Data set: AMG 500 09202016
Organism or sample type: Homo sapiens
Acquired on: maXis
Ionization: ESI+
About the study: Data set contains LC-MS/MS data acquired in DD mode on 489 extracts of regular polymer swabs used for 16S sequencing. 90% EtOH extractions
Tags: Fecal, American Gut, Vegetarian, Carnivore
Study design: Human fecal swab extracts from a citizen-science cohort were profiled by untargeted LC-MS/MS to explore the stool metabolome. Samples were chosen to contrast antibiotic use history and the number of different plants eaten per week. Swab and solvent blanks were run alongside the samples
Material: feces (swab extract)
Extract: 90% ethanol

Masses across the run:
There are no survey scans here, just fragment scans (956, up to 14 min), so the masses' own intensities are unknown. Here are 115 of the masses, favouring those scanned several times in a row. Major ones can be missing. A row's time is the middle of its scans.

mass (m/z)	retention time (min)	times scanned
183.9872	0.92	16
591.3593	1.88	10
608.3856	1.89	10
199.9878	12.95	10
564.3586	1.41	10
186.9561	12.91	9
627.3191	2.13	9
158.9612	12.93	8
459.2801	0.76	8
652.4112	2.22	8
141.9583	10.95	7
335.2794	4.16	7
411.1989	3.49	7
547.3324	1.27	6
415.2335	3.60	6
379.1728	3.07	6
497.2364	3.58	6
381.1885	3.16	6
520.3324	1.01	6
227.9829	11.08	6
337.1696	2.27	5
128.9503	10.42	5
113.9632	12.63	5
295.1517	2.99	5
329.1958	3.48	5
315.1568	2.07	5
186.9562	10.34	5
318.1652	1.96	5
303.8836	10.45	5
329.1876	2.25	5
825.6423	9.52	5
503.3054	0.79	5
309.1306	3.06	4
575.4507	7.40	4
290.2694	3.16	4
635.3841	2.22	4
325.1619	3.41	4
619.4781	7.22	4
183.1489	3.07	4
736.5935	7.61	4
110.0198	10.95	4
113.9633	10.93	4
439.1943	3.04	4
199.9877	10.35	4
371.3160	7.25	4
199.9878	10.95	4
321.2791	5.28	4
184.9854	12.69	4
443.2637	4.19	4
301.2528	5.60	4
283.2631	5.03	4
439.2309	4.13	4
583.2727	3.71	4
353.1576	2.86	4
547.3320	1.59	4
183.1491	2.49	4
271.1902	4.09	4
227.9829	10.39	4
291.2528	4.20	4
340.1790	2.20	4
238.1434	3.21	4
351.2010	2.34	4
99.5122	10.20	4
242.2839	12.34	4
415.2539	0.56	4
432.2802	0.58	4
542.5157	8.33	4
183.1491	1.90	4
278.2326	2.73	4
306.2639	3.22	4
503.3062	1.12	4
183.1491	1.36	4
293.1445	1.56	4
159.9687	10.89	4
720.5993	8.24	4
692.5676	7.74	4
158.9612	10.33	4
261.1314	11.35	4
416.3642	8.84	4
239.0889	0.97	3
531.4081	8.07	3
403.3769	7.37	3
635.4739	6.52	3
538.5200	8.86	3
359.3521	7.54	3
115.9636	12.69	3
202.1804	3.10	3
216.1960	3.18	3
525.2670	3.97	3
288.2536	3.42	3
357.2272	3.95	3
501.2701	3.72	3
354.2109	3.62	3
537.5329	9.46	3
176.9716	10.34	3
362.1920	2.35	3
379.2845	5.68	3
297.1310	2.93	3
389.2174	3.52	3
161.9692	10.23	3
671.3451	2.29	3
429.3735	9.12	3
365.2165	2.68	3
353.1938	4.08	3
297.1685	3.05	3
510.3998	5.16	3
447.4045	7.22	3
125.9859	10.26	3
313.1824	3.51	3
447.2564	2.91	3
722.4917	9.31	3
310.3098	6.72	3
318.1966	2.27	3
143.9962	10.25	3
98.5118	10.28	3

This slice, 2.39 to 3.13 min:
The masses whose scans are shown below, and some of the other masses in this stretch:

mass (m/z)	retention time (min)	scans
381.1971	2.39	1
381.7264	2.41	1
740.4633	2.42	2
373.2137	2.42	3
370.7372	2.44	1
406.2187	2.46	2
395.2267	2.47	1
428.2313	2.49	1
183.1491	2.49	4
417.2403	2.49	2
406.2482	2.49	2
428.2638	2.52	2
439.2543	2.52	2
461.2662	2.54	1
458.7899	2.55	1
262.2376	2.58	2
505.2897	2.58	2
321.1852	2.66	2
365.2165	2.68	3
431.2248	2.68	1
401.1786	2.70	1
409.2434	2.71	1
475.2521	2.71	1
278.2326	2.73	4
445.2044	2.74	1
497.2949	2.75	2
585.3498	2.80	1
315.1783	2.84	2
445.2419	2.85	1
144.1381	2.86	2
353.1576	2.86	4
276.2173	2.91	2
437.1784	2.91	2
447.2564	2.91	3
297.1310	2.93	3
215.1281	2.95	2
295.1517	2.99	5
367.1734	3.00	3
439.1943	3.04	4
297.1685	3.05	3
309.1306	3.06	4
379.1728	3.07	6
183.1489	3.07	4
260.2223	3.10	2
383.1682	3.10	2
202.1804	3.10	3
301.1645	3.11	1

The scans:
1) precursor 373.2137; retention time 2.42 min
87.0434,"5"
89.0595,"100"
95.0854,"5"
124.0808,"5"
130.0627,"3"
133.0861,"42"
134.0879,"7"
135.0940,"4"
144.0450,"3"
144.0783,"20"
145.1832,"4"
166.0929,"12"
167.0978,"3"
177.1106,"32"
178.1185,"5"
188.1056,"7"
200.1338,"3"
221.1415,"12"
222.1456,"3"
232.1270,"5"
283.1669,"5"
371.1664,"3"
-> Reads as magnesium adduct ion (MgC11H33N4O8+). Estimated probability 0.58.

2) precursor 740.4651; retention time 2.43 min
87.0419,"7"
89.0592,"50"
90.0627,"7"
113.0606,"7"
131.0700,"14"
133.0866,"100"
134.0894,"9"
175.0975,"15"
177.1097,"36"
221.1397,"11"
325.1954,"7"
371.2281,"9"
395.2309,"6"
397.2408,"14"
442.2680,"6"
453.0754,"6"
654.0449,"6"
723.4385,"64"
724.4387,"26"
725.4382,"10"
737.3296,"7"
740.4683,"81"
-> Tentatively HO-PEG16-OH, OCCOCCOCCOCCOCCOCCOCCOCCOCCOCCOCCOCCOCCOCCOCCOCCO (C32H66O17, [M+NH4]+). Estimated probability 0.65. Class: Organooxygen compounds.
Candidates for C32H66O17 [M+NH4]+, with the chance of each: HO-PEG16-OH, OCCOCCOCCOCCOCCOCCOCCOCCOCCOCCOCCOCCOCCOCCOCCOCCO, p=0.65; other, p=0.35
Assigned peaks: m/z 89.0592 C4H9O2+; m/z 113.0606 C6H9O2+; m/z 131.0700 C6H11O3+; m/z 133.0866 C6H13O3+; m/z 221.1397 C13H19NO2+•; m/z 325.1954 C25H25+; m/z 371.2281 C16H35O9+; m/z 397.2408 C18H37O9+; m/z 723.4385 C32H67O17+ (NH3 lost); m/z 740.4683 C32H70NO17+ precursor

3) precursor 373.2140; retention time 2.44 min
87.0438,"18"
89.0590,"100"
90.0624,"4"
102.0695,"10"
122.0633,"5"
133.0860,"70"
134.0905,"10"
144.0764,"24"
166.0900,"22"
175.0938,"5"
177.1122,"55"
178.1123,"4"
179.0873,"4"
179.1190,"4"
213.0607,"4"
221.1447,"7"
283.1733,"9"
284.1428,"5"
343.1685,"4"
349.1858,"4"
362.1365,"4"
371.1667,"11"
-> Reads as magnesium adduct ion (MgC17H35NO4S+). Estimated probability 0.54.

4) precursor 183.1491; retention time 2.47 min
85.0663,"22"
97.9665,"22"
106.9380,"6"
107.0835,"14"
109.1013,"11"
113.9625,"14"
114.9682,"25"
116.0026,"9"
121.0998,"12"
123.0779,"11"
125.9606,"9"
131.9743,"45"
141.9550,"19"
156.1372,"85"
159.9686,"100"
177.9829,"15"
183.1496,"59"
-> Ion C10H19N2O+, likely [M+H]+ of C10H18N2O; structure open. Much of the strong signal is not assigned to this ion.

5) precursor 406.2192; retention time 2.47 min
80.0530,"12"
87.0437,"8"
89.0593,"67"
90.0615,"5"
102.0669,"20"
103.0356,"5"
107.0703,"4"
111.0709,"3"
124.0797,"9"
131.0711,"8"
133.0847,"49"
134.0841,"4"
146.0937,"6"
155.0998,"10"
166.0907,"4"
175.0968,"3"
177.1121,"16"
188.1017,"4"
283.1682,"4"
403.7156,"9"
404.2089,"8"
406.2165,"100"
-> Best ion formula, uncertain: C20H33NNaO6+. This ion alone may not settle the call. Estimated probability 0.55.
Assigned peaks: m/z 87.0437 C4H7O2+; m/z 89.0593 C4H9O2+; m/z 107.0703 C4H11O3+; m/z 131.0711 C6H11O3+; m/z 133.0847 C6H13O3+; m/z 146.0937 C8H13NNa+; m/z 175.0968 C8H15O4+; m/z 177.1121 C8H17O4+; m/z 406.2165 C20H33NNaO6+ precursor

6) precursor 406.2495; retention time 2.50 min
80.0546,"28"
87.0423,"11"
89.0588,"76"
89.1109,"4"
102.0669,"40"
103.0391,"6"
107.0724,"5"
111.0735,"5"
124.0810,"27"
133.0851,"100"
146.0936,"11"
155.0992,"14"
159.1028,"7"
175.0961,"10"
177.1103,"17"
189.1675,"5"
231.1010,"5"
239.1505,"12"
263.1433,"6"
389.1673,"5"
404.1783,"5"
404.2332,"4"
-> Fragments with one fitting formula: 103.0391 C4H7O3+, 89.0588 C4H9O2+.

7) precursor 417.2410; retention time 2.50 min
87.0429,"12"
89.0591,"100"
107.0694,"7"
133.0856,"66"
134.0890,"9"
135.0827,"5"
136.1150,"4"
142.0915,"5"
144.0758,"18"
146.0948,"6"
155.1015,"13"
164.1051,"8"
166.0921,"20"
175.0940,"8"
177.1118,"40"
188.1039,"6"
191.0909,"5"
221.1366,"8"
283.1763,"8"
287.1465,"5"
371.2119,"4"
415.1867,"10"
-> Fragments with one fitting formula: 144.0758 C5H10N3O2+, 107.0694 C4H11O3+, 89.0591 C4H9O2+, 87.0429 C4H7O2+.

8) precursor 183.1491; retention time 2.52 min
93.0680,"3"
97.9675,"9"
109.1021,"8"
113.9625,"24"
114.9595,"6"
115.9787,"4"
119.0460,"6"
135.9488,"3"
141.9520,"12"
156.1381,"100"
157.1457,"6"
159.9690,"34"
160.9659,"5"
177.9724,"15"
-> Ion C10H19N2O+, likely [M+H]+ of C10H18N2O; structure open. Estimated probability 0.88.
Assigned peaks: m/z 156.1381 C9H18NO+ (HCN lost)

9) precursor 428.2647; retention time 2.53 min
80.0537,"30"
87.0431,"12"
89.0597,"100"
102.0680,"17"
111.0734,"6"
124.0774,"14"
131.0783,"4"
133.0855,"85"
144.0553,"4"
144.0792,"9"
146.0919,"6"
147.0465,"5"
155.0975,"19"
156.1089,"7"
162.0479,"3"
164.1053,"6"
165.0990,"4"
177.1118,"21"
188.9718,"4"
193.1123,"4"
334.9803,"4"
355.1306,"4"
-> Best ion formula, uncertain: C22H38NO7+. A better scan would help confirm this. Estimated probability 0.79.
Assigned peaks: m/z 87.0431 C4H7O2+; m/z 89.0597 C4H9O2+; m/z 133.0855 C6H13O3+; m/z 177.1118 C8H17O4+

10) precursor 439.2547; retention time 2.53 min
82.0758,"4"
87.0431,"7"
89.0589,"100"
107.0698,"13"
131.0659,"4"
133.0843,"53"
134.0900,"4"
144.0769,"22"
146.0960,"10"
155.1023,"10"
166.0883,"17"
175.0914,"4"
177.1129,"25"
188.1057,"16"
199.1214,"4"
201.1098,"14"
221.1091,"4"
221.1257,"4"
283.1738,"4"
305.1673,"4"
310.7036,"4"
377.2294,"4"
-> Fragments with one fitting formula: 146.0960 C10H12N+, 107.0698 C4H11O3+, 89.0589 C4H9O2+, 87.0431 C4H7O2+.

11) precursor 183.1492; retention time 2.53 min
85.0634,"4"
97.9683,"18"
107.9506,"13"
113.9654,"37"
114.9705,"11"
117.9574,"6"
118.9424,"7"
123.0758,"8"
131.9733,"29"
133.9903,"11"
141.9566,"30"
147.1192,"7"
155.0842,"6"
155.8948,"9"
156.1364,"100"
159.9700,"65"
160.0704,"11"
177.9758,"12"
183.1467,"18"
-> Ion formula C10H19N2O+; adduct and structure open. A better scan would help confirm this. Much of the strong signal is not assigned to this ion.

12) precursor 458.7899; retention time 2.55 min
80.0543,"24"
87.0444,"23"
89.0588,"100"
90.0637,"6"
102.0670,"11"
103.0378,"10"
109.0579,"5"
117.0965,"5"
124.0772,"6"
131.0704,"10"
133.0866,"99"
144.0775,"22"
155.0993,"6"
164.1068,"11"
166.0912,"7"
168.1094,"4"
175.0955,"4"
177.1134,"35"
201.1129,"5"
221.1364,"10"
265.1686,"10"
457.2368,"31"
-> Fragments with one fitting formula: 133.0866 C6H13O3+, 131.0704 C6H11O3+, 103.0378 C4H7O3+, 89.0588 C4H9O2+, 87.0444 C4H7O2+.

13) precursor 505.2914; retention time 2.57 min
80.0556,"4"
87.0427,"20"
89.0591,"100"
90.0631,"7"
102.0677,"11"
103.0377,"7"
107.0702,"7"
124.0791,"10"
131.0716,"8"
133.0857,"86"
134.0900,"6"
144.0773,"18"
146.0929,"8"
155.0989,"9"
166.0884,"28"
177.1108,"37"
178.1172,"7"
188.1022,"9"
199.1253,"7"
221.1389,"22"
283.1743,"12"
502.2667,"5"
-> Fragments with one fitting formula: 107.0702 C4H11O3+, 89.0591 C4H9O2+.

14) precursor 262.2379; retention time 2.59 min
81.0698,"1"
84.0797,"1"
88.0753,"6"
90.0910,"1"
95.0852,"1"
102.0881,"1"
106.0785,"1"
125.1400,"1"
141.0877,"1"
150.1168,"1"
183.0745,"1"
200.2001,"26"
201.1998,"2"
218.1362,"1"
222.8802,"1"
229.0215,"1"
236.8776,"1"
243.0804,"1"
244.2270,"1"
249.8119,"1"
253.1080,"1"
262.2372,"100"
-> Tentatively 2-[2-(2-hydroxyethoxy)ethyl-octylamino]ethanol, CCCCCCCCN(CCO)CCOCCO (C14H31NO3, [M+H]+). Estimated probability 0.56. Class: Organonitrogen compounds.
Candidates for C14H31NO3 [M+H]+, with the chance of each: 2-[2-(2-hydroxyethoxy)ethyl-octylamino]ethanol, CCCCCCCCN(CCO)CCOCCO, p=0.56; other, p=0.44
Assigned peaks: m/z 88.0753 C4H10NO+; m/z 200.2001 C12H26NO+ (C2H6O2 lost); m/z 244.2270 C14H30NO2+ (H2O lost); m/z 262.2372 C14H32NO3+ precursor

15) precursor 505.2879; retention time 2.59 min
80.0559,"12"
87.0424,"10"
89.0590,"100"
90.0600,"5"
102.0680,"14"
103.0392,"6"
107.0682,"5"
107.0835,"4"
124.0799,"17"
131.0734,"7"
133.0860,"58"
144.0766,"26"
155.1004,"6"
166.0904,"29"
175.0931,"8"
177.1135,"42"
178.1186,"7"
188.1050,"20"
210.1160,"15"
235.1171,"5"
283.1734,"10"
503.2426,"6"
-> Fragments with one fitting formula: 103.0392 C4H7O3+, 89.0590 C4H9O2+.

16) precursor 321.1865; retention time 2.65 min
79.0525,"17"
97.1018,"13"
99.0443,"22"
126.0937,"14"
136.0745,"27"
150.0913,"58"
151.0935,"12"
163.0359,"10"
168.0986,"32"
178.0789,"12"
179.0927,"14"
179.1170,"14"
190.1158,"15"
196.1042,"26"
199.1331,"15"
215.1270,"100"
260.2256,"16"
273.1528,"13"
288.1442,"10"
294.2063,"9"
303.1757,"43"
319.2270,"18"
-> Precursor loses H2O to 303.1757. Fragments with one fitting formula: 99.0443 C5H7O2+, 97.1018 C7H13+.

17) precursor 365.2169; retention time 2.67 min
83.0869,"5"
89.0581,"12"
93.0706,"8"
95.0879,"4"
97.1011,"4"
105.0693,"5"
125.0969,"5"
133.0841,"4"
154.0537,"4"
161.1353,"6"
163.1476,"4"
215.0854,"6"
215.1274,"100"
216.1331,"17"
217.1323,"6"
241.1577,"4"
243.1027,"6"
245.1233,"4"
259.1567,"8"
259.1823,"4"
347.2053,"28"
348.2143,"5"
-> Ion C17H33O8+, likely [M+H]+ of C17H32O8; structure open. Estimated probability 0.91.
Assigned peaks: m/z 93.0706 C7H9+; m/z 105.0693 C8H9+; m/z 125.0969 C8H13O+; m/z 163.1476 C12H19+; m/z 215.1274 C11H19O4+; m/z 347.2053 C17H31O7+ (H2O lost)

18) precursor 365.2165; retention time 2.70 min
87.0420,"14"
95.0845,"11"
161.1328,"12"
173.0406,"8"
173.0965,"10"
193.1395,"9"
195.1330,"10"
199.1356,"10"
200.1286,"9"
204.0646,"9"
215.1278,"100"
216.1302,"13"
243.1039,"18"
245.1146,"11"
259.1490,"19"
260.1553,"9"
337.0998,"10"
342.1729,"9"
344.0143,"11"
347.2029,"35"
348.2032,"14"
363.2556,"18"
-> Best ion formula, uncertain: C17H33O8+.

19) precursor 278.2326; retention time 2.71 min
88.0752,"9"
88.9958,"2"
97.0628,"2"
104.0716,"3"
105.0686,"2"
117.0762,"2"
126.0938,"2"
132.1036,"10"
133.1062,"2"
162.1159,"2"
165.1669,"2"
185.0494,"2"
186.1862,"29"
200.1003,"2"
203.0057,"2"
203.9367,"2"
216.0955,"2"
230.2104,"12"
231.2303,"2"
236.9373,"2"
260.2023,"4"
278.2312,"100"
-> Ion formula C14H32NO4+; adduct and structure open. A better scan would help confirm this.

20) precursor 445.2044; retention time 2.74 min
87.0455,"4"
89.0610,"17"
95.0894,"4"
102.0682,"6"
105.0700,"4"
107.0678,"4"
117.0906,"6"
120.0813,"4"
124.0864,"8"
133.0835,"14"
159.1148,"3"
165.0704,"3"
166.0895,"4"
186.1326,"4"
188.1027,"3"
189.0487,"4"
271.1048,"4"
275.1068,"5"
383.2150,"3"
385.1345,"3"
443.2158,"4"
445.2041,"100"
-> Fragments with one fitting formula: 124.0864 C6H10N3+, 120.0813 C8H10N+, 105.0700 C8H9+.

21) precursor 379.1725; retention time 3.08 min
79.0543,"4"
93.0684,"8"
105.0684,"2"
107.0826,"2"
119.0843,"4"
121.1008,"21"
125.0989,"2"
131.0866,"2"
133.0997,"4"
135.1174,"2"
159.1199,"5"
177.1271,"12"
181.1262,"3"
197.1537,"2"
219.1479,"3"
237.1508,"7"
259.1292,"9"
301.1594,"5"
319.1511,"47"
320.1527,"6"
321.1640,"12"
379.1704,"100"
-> Ion C18H28NaO7+, likely [M+Na]+ of C18H28O7; structure open. Estimated probability 0.95. Class: Carboxylic acids and derivatives.
Assigned peaks: m/z 79.0543 C6H7+; m/z 119.0843 C9H11+; m/z 121.1008 C9H13+; m/z 135.1174 C10H15+; m/z 177.1271 C12H17O+; m/z 197.1537 C12H21O2+; m/z 259.1292 C14H20NaO3+; m/z 319.1511 C16H24NaO5+ (C2H4O2 lost); m/z 379.1704 C18H28NaO7+ precursor

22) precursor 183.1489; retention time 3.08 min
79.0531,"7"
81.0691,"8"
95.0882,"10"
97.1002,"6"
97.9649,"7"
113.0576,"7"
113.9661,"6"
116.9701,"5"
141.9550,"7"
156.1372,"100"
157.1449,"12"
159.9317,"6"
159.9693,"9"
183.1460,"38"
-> Ion C10H19N2O+, likely [M+H]+ of C10H18N2O; structure open. Estimated probability 0.93.
Candidates for C10H18N2O [M+H]+, with the chance of each: 2-methyl-2-(oxolan-2-ylmethylamino)butanenitrile, CCC(C)(C#N)NCC1CCCO1, p=0.04; 2-(oxolan-2-ylmethylamino)pentanenitrile, CCCC(C#N)NCC1CCCO1, p=0.03; CN(CC1CCCO1)C(C)(C)C#N, p=0.03; other, p=0.90
Assigned peaks: m/z 79.0531 C6H7+; m/z 81.0691 C6H9+; m/z 97.1002 C7H13+ (C3H6N2O lost); m/z 156.1372 C9H18NO+ (HCN lost)

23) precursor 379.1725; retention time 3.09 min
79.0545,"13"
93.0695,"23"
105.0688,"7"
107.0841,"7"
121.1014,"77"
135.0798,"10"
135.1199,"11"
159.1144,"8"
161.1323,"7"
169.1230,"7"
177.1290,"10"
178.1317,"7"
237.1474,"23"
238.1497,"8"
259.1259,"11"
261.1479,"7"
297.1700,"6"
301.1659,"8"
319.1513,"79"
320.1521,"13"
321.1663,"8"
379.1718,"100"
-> Ion C18H28NaO7+, likely [M+Na]+ of C18H28O7; structure open. Estimated probability 0.95. Class: Carboxylic acids and derivatives.
Assigned peaks: m/z 79.0545 C6H7+; m/z 93.0695 C7H9+; m/z 105.0688 C8H9+; m/z 121.1014 C9H13+; m/z 135.0798 C9H11O+; m/z 161.1323 C12H17+; m/z 169.1230 C10H17O2+; m/z 237.1474 C14H21O3+; m/z 261.1479 C16H21O3+; m/z 297.1700 C16H25O5+ (C2H3NaO2 lost); m/z 301.1659 C15H25O6+ (C3H3NaO lost); m/z 319.1513 C16H24NaO5+ (C2H4O2 lost); m/z 321.1663 C16H26NaO5+ (C2H2O2 lost); m/z 379.1718 C18H28NaO7+ precursor

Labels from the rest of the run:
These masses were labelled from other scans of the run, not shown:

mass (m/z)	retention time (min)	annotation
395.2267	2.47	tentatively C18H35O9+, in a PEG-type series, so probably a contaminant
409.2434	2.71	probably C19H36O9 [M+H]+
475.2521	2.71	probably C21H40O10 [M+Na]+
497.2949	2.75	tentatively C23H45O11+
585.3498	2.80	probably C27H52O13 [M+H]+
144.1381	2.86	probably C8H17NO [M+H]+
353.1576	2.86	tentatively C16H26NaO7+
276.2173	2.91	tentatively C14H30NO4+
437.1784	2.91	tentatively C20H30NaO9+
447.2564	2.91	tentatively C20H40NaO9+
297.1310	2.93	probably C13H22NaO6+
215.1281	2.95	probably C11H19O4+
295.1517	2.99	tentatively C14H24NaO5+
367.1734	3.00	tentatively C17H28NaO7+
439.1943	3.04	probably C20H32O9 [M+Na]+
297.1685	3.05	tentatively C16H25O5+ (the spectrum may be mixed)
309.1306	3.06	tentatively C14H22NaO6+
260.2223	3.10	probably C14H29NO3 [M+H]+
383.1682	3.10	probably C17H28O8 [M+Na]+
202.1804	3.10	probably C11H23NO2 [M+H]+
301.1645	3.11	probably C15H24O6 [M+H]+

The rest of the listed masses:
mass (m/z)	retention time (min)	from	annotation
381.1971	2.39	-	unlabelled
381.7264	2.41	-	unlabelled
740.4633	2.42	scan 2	tentatively HO-PEG16-OH, C32H66O17 [M+NH4]+, usually a lab contaminant
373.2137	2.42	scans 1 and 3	probably a magnesium adduct ion, in a PEG-type series, so probably a contaminant
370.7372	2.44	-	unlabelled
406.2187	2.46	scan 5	tentatively C20H33NNaO6+, in a PEG-type series, so probably a contaminant
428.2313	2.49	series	likely a PEG-type polymer or detergent, in a series with steps of C2H4O
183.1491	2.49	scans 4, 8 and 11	probably C10H18N2O [M+H]+ (the spectrum may be mixed)
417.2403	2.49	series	likely a PEG-type polymer or detergent, in a series with steps of C2H4O
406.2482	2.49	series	likely a PEG-type polymer or detergent, in a series with steps of C2H4O
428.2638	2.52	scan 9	tentatively C22H38NO7+, in a PEG-type series, so probably a contaminant
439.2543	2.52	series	likely a PEG-type polymer or detergent, in a series with steps of C2H4O
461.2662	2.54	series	likely a PEG-type polymer or detergent, in a series with steps of C2H4O
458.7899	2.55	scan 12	unlabelled
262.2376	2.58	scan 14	tentatively 2-[2-(2-hydroxyethoxy)ethyl-octylamino]ethanol, C14H31NO3 [M+H]+, usually a lab contaminant
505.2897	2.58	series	likely a PEG-type polymer or detergent, in a series with steps of C2H4O
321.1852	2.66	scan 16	unlabelled
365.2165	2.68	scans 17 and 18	probably C17H32O8 [M+H]+
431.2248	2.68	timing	probably [M+Na]+ of the molecule that gives 409.2434 (C19H36O9)
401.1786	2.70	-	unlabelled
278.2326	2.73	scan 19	probably C14H32NO4+
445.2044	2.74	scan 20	unlabelled
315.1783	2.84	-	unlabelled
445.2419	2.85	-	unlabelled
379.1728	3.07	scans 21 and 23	probably C18H28O7 [M+Na]+
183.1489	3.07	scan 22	probably C10H18N2O [M+H]+

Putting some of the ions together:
- At 2.71 min, 2 masses probably come from one molecule, C19H36O9: 409.2434 [M+H]+ and 431.2248 [M+Na]+.